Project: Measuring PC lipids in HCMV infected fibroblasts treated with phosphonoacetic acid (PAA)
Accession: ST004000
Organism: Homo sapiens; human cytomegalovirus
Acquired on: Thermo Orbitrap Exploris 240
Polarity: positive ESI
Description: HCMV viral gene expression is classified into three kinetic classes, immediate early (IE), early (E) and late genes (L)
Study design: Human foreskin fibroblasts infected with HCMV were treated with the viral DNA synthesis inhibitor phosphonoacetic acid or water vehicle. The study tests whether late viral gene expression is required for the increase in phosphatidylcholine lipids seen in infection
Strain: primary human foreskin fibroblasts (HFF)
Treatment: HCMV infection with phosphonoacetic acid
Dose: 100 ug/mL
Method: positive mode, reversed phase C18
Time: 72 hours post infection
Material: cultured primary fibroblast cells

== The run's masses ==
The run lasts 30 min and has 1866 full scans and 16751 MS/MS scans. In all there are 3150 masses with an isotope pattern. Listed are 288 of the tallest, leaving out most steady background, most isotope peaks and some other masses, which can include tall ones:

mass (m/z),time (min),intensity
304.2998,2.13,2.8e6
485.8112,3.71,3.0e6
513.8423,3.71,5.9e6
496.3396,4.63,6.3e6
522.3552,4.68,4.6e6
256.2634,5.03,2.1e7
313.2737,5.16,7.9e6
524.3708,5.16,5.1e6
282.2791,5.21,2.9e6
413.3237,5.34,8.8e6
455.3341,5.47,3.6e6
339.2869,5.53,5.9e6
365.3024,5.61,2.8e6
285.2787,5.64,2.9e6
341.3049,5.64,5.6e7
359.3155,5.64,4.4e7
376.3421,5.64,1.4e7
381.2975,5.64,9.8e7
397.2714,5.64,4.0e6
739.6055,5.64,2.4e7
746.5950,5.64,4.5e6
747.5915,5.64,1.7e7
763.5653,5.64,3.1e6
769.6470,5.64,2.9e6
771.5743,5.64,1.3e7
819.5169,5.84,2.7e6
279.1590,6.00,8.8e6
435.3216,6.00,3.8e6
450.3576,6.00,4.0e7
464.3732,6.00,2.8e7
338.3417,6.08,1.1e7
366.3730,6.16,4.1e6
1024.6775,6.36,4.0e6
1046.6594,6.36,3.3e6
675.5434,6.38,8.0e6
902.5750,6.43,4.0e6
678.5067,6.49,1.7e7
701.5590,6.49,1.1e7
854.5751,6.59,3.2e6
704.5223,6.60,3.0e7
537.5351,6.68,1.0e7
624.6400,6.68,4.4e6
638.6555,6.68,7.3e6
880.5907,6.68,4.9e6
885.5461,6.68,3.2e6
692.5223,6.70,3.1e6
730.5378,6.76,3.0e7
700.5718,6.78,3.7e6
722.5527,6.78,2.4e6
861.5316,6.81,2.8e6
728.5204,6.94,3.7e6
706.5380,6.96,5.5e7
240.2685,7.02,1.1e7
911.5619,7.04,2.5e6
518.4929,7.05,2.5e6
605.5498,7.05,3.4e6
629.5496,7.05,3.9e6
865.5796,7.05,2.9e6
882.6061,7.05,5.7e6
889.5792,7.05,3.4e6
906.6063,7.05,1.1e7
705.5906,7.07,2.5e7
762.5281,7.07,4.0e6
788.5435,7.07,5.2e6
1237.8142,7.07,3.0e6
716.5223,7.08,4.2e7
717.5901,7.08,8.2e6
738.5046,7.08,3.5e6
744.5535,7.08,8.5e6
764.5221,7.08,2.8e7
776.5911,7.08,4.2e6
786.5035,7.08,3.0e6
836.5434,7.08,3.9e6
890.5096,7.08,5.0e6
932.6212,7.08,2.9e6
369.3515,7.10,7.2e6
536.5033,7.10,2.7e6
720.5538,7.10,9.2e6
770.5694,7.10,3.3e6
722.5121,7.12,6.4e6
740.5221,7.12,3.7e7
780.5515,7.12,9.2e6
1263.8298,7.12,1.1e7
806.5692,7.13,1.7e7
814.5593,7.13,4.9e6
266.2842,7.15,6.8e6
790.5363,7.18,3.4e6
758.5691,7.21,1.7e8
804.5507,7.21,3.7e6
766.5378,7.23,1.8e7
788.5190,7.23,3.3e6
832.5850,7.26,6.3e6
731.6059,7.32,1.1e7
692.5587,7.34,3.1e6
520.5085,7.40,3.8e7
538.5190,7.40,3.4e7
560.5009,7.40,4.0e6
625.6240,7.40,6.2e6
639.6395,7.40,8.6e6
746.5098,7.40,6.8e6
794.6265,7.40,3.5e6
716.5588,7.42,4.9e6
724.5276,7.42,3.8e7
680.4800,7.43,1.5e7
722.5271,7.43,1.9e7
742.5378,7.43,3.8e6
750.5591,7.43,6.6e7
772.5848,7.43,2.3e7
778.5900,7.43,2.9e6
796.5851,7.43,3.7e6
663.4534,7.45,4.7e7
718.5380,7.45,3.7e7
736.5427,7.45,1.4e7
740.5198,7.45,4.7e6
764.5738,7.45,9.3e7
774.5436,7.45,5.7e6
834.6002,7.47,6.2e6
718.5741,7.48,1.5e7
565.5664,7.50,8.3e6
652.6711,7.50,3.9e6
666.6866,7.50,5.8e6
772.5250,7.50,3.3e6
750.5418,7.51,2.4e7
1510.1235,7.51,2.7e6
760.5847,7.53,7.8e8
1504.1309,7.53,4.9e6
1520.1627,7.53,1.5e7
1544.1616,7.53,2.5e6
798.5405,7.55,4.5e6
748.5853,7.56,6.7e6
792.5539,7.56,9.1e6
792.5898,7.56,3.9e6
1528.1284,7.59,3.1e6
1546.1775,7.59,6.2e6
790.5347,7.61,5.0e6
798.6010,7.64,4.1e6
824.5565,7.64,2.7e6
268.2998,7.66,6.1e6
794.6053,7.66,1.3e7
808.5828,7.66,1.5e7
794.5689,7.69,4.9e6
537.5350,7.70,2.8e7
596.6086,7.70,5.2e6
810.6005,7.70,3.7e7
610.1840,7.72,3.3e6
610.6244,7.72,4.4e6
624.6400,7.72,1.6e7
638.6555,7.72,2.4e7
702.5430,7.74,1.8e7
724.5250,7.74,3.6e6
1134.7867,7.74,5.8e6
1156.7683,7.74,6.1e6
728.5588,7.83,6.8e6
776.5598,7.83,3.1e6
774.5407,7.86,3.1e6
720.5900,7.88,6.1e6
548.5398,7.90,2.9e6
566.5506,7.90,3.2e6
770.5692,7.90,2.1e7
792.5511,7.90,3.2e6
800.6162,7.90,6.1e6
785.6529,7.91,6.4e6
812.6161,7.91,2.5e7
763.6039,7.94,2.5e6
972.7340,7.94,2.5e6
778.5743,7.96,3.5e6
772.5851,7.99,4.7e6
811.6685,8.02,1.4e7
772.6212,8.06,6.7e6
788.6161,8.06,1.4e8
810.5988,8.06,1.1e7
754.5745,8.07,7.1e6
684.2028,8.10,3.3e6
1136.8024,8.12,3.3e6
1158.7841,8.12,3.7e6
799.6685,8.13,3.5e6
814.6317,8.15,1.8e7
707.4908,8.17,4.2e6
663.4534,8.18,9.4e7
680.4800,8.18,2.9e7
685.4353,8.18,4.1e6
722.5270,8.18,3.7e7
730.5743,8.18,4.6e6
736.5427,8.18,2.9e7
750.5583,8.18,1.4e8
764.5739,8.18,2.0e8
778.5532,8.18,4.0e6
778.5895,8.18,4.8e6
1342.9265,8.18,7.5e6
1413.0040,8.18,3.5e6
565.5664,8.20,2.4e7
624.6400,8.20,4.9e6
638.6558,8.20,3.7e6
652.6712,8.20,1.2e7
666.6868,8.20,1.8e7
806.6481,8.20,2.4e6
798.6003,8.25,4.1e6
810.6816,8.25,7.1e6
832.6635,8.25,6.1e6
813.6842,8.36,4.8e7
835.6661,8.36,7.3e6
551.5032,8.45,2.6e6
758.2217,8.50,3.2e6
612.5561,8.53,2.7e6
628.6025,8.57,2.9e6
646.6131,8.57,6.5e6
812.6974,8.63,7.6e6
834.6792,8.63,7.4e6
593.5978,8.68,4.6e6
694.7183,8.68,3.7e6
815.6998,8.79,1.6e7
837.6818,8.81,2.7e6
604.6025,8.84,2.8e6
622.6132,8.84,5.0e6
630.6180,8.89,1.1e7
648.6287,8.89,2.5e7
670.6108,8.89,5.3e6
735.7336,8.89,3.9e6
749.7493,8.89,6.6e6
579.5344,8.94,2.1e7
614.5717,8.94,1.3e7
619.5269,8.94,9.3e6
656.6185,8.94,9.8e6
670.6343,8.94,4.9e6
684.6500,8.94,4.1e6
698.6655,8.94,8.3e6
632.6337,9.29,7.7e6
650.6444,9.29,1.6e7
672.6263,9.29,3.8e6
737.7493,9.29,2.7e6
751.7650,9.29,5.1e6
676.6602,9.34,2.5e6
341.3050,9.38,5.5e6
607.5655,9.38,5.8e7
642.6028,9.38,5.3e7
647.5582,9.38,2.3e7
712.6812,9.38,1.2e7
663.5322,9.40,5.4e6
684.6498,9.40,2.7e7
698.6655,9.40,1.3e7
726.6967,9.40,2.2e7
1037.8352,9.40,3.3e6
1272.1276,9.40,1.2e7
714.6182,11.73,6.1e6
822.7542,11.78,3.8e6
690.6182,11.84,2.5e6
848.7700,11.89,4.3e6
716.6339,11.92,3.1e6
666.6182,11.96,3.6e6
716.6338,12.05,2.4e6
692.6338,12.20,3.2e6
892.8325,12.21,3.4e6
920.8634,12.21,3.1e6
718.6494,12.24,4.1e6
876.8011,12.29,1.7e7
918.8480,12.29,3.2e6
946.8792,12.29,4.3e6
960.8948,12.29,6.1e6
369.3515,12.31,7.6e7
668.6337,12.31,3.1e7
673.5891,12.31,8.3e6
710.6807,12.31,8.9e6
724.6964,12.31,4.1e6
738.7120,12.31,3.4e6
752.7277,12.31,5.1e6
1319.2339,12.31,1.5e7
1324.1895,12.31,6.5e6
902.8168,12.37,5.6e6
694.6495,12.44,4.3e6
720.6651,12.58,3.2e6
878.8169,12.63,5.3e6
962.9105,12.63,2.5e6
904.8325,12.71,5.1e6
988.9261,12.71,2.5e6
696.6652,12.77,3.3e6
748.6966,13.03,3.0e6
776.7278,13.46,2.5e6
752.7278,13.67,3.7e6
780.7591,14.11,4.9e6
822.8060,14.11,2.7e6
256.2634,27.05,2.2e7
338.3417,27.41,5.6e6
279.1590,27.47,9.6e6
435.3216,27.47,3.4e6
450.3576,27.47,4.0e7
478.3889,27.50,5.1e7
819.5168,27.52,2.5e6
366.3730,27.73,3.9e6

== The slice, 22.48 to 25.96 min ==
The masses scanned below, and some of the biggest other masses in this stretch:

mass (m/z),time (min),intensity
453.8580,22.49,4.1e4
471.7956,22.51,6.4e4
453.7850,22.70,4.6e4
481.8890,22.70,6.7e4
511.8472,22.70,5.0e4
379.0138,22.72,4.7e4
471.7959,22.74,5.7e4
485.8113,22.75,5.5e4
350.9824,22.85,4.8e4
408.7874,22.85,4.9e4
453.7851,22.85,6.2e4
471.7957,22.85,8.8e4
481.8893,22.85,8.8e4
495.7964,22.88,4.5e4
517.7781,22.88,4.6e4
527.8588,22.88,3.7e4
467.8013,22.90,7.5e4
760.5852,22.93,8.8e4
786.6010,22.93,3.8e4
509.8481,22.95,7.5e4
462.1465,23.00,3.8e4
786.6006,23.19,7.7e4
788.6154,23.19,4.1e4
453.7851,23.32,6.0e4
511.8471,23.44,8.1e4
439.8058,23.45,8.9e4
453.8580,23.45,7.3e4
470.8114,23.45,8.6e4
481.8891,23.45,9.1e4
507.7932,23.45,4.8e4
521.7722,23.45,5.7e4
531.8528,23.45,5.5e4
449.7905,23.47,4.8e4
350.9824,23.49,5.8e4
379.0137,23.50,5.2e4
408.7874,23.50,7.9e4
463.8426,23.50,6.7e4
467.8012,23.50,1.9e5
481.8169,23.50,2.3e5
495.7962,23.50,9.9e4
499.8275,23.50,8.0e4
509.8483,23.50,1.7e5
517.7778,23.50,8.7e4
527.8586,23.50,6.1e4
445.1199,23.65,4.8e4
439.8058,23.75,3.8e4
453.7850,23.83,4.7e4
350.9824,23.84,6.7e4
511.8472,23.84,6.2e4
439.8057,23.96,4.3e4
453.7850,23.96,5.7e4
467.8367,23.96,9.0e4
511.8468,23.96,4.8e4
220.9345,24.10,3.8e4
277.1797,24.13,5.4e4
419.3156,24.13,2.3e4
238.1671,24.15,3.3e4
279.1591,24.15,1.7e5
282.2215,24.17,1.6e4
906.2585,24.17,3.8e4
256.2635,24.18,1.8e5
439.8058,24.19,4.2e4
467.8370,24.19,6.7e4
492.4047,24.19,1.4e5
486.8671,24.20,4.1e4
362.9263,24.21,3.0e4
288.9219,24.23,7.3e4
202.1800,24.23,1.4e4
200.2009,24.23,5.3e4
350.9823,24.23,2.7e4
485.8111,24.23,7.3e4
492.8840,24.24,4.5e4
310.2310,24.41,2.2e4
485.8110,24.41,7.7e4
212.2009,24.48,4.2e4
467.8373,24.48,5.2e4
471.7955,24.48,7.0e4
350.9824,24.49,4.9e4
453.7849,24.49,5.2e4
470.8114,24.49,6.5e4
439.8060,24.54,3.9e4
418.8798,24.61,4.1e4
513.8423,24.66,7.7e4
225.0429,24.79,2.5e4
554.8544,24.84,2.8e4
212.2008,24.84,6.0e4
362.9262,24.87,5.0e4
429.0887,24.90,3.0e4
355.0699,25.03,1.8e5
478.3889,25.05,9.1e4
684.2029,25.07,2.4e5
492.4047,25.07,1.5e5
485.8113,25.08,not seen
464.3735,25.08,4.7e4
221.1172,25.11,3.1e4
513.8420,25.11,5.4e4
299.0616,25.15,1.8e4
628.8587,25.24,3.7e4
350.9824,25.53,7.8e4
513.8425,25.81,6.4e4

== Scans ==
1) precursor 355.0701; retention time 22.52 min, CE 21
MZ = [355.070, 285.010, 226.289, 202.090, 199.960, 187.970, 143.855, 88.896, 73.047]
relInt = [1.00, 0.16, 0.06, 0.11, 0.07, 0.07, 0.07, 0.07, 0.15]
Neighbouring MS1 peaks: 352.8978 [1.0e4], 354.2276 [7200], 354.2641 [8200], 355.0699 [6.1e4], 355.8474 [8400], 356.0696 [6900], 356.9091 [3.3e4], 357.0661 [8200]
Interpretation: Reads as siloxane background ion. A better scan would help confirm this. (p = 0.93)

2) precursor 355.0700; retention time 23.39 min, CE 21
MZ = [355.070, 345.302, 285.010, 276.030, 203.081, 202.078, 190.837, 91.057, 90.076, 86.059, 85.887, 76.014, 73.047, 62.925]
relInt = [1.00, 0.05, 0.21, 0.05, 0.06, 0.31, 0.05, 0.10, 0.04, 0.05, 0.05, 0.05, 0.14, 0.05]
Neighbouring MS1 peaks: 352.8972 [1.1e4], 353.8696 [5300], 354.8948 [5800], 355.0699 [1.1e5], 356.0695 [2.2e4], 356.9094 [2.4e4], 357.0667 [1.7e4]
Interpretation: Reads as siloxane background ion. (p = 0.95)

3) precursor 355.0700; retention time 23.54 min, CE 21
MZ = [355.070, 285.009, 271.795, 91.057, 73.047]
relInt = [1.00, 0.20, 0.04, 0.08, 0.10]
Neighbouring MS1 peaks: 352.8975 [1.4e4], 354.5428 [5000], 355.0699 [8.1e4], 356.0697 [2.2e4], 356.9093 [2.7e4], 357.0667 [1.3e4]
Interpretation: Reads as siloxane background ion. (p = 0.95)

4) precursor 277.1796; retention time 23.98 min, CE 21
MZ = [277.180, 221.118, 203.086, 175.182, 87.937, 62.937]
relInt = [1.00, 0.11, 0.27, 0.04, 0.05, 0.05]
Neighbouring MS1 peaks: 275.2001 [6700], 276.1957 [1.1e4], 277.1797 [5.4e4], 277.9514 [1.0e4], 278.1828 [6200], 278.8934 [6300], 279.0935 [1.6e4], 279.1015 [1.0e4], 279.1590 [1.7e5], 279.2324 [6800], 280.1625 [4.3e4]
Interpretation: Composition C17H25O3+; not identified further. A better scan would help confirm this.

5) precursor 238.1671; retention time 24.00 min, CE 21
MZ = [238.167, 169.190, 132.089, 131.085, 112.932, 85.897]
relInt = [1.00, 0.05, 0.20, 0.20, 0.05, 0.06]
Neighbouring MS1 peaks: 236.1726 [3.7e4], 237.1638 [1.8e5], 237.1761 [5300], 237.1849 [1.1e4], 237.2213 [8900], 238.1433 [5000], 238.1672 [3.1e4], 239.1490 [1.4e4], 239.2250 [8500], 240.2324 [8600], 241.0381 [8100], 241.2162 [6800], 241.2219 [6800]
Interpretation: Composition C18H21+; not identified further. What was isolated is the M+1 isotope of that ion.

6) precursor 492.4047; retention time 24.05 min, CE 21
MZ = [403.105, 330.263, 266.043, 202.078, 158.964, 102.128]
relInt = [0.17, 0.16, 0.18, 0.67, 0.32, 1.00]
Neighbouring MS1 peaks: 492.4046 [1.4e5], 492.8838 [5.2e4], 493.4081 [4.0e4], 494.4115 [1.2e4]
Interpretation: Ion formula probably C30H54NO4+. A better scan would help confirm this.

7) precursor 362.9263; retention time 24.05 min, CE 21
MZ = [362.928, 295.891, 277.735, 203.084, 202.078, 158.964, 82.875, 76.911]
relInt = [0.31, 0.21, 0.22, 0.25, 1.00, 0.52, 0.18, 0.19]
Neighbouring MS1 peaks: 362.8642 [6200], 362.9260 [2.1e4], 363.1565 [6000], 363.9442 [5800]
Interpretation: Reads as salt cluster ion. (p = 0.86)

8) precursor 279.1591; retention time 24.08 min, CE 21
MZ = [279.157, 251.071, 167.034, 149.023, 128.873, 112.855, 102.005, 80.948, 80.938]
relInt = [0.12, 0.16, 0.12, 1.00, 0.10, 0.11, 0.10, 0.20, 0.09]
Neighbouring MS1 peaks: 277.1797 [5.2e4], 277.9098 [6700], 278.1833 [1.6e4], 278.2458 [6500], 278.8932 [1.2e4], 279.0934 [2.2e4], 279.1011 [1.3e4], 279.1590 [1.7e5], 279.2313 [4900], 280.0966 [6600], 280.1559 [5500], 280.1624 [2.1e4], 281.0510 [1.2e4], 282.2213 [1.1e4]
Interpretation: Composition C16H23O4+; not identified further. (p = 0.95). Class: Benzene and substituted derivatives. A better scan would help confirm this.
Structure candidates for C16H22O4 [M+H]+, most likely first: Diisobutyl phthalate, CC(C)COC(=O)c1ccccc1C(=O)OCC(C)C, p=14%; O=C1CCC2(CC1)OOC1(O2)C2CC3CC(C2)CC1C3, p=3%; Octyl hydrogen phthalate, CCCCCCCCOC(=O)c1ccccc1C(=O)O, p=3%; not listed, p=80%
Annotated peaks: 279.157 C16H23O4+ precursor; 167.034 C8H7O4+; 149.023 C8H5O3+

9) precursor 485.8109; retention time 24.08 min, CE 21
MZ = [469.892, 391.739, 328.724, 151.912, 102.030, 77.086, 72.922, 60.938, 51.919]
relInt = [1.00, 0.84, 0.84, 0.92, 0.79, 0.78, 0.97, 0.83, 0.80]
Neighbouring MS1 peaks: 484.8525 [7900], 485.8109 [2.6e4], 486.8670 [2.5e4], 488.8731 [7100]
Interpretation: Reads as inorganic or metal-containing ion. (p = 0.65)

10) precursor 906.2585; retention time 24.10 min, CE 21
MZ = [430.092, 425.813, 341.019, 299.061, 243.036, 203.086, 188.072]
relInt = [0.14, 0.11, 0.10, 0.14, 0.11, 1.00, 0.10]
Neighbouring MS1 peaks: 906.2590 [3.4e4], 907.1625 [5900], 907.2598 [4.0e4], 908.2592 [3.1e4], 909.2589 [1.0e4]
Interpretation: Reads as siloxane background ion. A better scan would help confirm this. (p = 0.93)

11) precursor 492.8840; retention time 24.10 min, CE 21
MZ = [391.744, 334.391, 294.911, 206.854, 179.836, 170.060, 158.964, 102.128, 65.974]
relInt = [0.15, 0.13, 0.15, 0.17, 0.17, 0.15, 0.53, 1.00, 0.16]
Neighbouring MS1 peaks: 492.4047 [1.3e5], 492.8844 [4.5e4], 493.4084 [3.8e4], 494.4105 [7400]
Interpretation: Reads as inorganic or metal-containing ion. (p = 0.65) The spectrum may be mixed.

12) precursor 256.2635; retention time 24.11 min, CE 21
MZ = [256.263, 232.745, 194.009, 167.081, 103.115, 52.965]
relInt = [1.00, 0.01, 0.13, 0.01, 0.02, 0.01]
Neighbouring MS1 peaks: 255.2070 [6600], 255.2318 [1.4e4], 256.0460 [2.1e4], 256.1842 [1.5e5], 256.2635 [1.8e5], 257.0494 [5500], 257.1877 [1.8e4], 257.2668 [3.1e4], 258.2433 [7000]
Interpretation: Ion formula probably C16H34NO+.

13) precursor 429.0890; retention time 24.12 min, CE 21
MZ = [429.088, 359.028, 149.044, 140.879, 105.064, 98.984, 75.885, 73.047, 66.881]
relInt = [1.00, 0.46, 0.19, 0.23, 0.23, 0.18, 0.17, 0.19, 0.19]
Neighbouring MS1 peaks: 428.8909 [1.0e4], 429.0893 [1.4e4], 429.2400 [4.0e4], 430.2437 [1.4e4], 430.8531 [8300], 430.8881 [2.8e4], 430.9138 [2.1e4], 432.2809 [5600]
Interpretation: Reads as siloxane background ion. A better scan would help confirm this. (p = 0.93) The spectrum may be mixed.

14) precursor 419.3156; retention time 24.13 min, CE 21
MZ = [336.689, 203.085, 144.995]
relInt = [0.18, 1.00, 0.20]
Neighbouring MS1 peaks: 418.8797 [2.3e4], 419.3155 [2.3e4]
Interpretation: Ion formula probably C26H43O4+.

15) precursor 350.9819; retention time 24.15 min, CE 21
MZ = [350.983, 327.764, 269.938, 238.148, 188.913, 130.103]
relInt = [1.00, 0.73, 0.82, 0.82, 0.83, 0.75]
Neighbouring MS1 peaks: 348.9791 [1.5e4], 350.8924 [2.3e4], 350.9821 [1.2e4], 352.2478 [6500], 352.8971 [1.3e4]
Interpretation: Reads as inorganic or metal-containing ion. (p = 0.65) The spectrum may be mixed.

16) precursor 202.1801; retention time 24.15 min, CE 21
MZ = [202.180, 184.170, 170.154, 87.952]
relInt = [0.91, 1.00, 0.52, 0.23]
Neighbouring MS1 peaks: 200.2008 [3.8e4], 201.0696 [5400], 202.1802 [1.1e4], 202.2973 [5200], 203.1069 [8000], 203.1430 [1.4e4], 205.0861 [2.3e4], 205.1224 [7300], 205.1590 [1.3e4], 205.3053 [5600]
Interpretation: Ion C11H24NO2+, likely [M+H]+ of C11H23NO2; structure open. (p = 0.75).
Annotated peaks: 202.180 C11H24NO2+ precursor; 184.170 C11H22NO+; 170.154 C10H20NO+

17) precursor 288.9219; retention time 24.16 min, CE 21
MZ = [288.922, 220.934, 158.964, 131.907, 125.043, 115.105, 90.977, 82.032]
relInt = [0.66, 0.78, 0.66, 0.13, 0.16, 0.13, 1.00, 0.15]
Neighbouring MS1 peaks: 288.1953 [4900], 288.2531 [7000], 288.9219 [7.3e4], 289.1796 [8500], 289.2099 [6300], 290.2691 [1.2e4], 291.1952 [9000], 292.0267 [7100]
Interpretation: Reads as inorganic or metal-containing ion. A better scan would help confirm this. (p = 0.78)

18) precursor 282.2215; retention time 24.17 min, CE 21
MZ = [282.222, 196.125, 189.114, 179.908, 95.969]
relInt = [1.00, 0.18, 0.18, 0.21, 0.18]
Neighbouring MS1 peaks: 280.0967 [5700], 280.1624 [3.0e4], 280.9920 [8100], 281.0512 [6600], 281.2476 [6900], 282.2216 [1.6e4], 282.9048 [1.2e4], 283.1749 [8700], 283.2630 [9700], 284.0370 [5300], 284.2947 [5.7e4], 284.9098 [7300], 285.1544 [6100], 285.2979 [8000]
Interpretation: Ion formula probably C20H28N+.

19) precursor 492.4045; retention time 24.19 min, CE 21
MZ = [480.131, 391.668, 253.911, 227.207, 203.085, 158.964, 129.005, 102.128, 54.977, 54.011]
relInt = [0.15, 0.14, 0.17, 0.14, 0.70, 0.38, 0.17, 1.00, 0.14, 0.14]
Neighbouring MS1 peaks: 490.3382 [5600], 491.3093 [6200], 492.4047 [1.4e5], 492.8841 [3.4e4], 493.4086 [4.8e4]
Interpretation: Ion formula probably C30H54NO4+. A better scan would help confirm this.

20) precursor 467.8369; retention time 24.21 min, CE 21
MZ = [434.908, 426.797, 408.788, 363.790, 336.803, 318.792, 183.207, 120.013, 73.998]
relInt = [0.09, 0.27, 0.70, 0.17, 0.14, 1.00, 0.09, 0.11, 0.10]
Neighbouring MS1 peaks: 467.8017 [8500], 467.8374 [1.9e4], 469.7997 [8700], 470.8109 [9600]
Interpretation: Reads as inorganic or metal-containing ion. (p = 0.80)

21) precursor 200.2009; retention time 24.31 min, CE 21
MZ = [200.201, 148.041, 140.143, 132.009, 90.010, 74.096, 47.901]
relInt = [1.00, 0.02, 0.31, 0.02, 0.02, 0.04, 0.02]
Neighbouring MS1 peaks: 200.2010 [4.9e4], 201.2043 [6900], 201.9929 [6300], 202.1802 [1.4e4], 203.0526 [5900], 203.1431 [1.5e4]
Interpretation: Composition C12H26NO+; not identified further. (p = 0.95).
Annotated peaks: 200.201 C12H26NO+ precursor; 140.143 C9H18N+; 74.096 C4H12N+

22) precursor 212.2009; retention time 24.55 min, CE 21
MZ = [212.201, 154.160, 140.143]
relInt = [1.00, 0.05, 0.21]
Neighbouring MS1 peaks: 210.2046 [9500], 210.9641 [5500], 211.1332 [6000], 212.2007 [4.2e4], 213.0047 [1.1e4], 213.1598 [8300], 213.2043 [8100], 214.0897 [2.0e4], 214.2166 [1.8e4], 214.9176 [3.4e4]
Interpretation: Ion C13H26NO+, likely [M+H]+ of C13H25NO; structure open. (p = 0.84).
Annotated peaks: 212.201 C13H26NO+ precursor; 154.160 C10H20N+; 140.143 C9H18N+

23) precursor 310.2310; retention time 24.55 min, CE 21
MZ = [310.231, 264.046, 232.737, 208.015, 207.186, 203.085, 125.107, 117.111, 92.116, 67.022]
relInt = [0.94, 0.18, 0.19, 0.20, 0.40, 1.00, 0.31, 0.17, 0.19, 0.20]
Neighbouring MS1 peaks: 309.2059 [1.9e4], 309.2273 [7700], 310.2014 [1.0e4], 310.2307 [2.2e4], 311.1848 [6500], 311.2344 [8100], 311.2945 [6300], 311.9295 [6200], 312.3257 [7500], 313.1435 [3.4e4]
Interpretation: Ion formula probably C17H32N3S+. A better scan would help confirm this. Much of the strong signal is not assigned to this ion.

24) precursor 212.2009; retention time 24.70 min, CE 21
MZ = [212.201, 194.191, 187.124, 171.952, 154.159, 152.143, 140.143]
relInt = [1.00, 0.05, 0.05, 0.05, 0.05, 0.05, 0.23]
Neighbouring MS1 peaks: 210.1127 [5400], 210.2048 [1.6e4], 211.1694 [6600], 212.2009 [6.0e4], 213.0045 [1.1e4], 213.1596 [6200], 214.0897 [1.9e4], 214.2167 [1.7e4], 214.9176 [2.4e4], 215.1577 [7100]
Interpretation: Composition C13H26NO+; not identified further. (p = 0.99).
Annotated peaks: 212.201 C13H26NO+ precursor; 194.191 C13H24N+; 154.159 C10H20N+; 152.143 C10H18N+; 140.143 C9H18N+

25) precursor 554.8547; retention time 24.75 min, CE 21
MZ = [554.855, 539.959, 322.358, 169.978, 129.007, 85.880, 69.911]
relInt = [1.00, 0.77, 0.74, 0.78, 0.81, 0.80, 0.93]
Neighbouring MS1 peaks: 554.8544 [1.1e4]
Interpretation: Reads as inorganic or metal-containing ion. (p = 0.65)

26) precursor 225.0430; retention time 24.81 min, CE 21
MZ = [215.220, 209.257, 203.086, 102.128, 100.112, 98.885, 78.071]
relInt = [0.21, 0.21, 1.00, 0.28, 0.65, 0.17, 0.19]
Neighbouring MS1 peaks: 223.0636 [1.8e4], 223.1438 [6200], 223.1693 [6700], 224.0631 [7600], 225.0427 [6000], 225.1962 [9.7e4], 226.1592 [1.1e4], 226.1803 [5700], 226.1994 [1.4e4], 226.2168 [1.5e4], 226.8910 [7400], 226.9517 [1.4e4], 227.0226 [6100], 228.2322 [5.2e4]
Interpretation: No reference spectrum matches. No confident formula. The spectrum may be mixed.

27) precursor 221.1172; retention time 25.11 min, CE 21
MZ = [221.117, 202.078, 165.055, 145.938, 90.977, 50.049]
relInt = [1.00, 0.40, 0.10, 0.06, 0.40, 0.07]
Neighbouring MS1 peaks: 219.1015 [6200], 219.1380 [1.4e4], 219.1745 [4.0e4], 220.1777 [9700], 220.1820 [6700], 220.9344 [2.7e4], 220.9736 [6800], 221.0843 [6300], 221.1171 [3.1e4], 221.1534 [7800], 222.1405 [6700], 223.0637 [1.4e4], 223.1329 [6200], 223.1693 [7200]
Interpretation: Ion formula probably C13H17O3+. Possibly formed in the source. The spectrum may be mixed.

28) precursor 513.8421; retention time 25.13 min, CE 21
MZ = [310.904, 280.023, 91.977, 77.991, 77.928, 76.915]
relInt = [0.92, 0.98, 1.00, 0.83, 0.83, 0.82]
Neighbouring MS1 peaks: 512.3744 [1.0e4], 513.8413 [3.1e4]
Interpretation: Reads as inorganic or metal-containing ion. (p = 0.65)

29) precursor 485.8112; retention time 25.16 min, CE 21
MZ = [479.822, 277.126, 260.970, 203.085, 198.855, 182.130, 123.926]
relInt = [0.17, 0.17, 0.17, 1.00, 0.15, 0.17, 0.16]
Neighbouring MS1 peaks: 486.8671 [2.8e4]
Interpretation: Reads as inorganic or metal-containing ion. A better scan would help confirm this. (p = 0.78)

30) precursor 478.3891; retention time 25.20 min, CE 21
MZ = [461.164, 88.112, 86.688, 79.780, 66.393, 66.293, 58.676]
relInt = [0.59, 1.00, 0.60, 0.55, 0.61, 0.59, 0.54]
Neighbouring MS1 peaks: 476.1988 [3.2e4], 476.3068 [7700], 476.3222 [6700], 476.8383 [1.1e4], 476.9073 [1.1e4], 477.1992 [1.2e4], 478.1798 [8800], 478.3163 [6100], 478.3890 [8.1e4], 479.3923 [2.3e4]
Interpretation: Ion formula probably C29H52NO4+. Much of the strong signal is not assigned to this ion.

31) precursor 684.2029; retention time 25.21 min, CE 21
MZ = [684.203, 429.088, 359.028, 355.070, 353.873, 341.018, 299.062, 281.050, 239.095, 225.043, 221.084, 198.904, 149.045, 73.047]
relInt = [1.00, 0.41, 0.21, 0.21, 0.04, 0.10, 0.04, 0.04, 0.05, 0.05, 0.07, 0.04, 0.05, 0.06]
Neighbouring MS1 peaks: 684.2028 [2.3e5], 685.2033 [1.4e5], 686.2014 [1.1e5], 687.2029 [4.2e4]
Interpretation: Reads as siloxane background ion. (p = 0.95)

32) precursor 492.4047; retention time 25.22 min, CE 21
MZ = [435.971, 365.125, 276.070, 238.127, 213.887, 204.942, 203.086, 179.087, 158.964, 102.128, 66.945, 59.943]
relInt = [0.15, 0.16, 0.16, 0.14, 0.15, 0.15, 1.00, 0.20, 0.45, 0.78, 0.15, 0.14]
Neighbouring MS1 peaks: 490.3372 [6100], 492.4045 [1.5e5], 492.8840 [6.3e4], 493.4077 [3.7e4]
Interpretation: Ion formula probably C30H54NO4+. A better scan would help confirm this.

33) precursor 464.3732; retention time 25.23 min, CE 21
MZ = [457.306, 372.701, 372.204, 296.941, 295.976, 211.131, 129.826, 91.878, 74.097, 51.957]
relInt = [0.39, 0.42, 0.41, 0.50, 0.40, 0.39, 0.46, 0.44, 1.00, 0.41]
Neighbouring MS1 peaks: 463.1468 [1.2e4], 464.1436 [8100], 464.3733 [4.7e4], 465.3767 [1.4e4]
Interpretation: Ion formula probably C28H50NO4+. Much of the strong signal is not assigned to this ion.

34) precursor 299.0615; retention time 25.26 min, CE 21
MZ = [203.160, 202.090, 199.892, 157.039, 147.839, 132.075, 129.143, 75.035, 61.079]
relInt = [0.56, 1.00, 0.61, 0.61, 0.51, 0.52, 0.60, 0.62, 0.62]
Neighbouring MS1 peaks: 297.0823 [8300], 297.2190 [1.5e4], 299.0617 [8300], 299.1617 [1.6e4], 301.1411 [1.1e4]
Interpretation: Ion formula probably C20H12OP+. Possibly formed in the source. Much of the strong signal is not assigned to this ion. The spectrum may be mixed.

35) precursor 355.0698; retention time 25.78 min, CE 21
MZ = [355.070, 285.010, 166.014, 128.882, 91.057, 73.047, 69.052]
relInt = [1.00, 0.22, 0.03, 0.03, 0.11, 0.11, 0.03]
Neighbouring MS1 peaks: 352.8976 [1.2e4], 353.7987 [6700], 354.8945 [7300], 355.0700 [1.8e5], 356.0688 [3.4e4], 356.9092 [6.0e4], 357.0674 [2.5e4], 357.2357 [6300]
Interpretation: Reads as siloxane background ion. (p = 0.95)

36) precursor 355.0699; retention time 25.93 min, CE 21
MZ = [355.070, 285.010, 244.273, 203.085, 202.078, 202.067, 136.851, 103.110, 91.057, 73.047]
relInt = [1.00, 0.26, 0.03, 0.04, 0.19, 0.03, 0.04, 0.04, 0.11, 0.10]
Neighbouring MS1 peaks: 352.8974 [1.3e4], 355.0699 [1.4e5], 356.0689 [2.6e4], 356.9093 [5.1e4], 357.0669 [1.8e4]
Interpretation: Reads as siloxane background ion. (p = 0.95)

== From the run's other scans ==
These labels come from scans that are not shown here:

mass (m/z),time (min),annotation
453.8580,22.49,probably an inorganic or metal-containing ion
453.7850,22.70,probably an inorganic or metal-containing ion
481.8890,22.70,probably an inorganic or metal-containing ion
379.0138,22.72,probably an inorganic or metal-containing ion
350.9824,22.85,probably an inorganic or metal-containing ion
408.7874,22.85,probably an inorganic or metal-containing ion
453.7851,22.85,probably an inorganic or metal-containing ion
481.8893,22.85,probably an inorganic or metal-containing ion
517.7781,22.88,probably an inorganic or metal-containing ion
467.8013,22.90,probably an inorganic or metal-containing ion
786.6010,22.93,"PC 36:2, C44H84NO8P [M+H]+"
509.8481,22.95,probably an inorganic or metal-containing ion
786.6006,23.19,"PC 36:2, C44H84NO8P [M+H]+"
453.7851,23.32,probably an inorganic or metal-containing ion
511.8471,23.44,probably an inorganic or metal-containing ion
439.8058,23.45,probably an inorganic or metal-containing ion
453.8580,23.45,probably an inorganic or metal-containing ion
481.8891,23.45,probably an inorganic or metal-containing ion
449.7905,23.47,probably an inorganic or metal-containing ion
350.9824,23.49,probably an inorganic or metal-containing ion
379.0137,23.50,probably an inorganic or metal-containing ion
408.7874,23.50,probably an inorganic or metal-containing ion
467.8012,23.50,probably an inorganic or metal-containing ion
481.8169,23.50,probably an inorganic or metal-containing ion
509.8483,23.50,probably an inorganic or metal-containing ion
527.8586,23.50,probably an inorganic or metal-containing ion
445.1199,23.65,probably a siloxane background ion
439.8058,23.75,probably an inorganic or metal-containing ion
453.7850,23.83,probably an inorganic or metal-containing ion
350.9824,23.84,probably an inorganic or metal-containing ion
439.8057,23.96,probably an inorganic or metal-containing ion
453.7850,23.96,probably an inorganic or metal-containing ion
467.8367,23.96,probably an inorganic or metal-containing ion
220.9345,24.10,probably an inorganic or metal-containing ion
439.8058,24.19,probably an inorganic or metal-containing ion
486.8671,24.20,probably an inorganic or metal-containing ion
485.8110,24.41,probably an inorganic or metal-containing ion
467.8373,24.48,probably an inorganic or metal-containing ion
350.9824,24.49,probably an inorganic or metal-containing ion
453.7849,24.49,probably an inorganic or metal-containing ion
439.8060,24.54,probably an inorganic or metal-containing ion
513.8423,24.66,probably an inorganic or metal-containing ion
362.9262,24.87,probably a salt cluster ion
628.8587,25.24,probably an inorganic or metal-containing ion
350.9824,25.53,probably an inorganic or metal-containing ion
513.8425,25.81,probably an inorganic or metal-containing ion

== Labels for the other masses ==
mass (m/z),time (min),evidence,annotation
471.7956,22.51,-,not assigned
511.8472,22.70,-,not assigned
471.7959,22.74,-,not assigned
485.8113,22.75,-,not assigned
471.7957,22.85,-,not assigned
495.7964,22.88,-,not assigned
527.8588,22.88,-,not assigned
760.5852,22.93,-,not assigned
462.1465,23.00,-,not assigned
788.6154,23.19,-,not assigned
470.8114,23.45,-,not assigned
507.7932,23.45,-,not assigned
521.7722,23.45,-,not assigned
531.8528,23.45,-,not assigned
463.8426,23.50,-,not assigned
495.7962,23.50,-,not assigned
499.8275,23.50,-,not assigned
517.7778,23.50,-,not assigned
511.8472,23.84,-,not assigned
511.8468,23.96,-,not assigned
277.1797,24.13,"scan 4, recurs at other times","probably C17H25O3+ (perhaps background, or a peak's tail)"
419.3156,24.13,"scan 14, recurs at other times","tentatively C26H43O4+ (perhaps background, or a peak's tail)"
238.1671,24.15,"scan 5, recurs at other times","perhaps an isotope peak of C18H21+ (perhaps background, or a peak's tail)"
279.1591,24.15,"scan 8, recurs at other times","probably C16H23O4+ (perhaps background, or a peak's tail)"
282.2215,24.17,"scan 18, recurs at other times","tentatively C20H28N+ (perhaps background, or a peak's tail)"
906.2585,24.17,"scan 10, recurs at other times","probably a siloxane background ion (perhaps background, or a peak's tail)"
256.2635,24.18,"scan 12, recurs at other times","tentatively C16H34NO+ (perhaps background, or a peak's tail)"
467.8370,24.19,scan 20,probably an inorganic or metal-containing ion
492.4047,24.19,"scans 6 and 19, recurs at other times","tentatively C30H54NO4+ (perhaps background, or a peak's tail)"
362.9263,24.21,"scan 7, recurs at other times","probably a salt cluster ion (perhaps background, or a peak's tail)"
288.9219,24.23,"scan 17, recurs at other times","probably an inorganic or metal-containing ion (perhaps background, or a peak's tail)"
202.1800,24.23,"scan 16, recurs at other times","probably C11H23NO2 [M+H]+ (perhaps background, or a peak's tail)"
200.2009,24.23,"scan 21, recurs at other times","C12H26NO+ (perhaps background, or a peak's tail)"
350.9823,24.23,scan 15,probably an inorganic or metal-containing ion
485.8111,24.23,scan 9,probably an inorganic or metal-containing ion
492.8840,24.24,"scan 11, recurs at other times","probably an inorganic or metal-containing ion (perhaps background, or a peak's tail)"
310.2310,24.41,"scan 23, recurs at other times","tentatively C17H32N3S+ (the spectrum may be mixed) (perhaps background, or a peak's tail)"
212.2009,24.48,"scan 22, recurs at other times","probably C13H25NO [M+H]+ (perhaps background, or a peak's tail)"
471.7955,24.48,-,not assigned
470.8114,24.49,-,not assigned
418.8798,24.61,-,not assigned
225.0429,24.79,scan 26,not assigned
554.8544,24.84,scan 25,probably an inorganic or metal-containing ion
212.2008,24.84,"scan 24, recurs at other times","C13H26NO+ (perhaps background, or a peak's tail)"
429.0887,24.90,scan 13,probably a siloxane background ion
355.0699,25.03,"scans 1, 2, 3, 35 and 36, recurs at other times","probably a siloxane background ion (perhaps background, or a peak's tail)"
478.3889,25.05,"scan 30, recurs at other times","tentatively C29H52NO4+ (the spectrum may be mixed) (perhaps background, or a peak's tail)"
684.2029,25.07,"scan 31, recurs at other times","probably a siloxane background ion (perhaps background, or a peak's tail)"
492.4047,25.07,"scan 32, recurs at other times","tentatively C30H54NO4+ (perhaps background, or a peak's tail)"
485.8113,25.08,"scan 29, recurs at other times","probably an inorganic or metal-containing ion (not in the survey scan, so doubtful) (perhaps background, or a peak's tail)"
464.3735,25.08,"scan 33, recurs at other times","tentatively C28H50NO4+ (the spectrum may be mixed) (perhaps background, or a peak's tail)"
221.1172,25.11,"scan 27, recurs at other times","tentatively C13H17O3+ (the spectrum may be mixed) (perhaps background, or a peak's tail)"
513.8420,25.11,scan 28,probably an inorganic or metal-containing ion
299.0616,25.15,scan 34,tentatively C20H12OP+ (the spectrum may be mixed)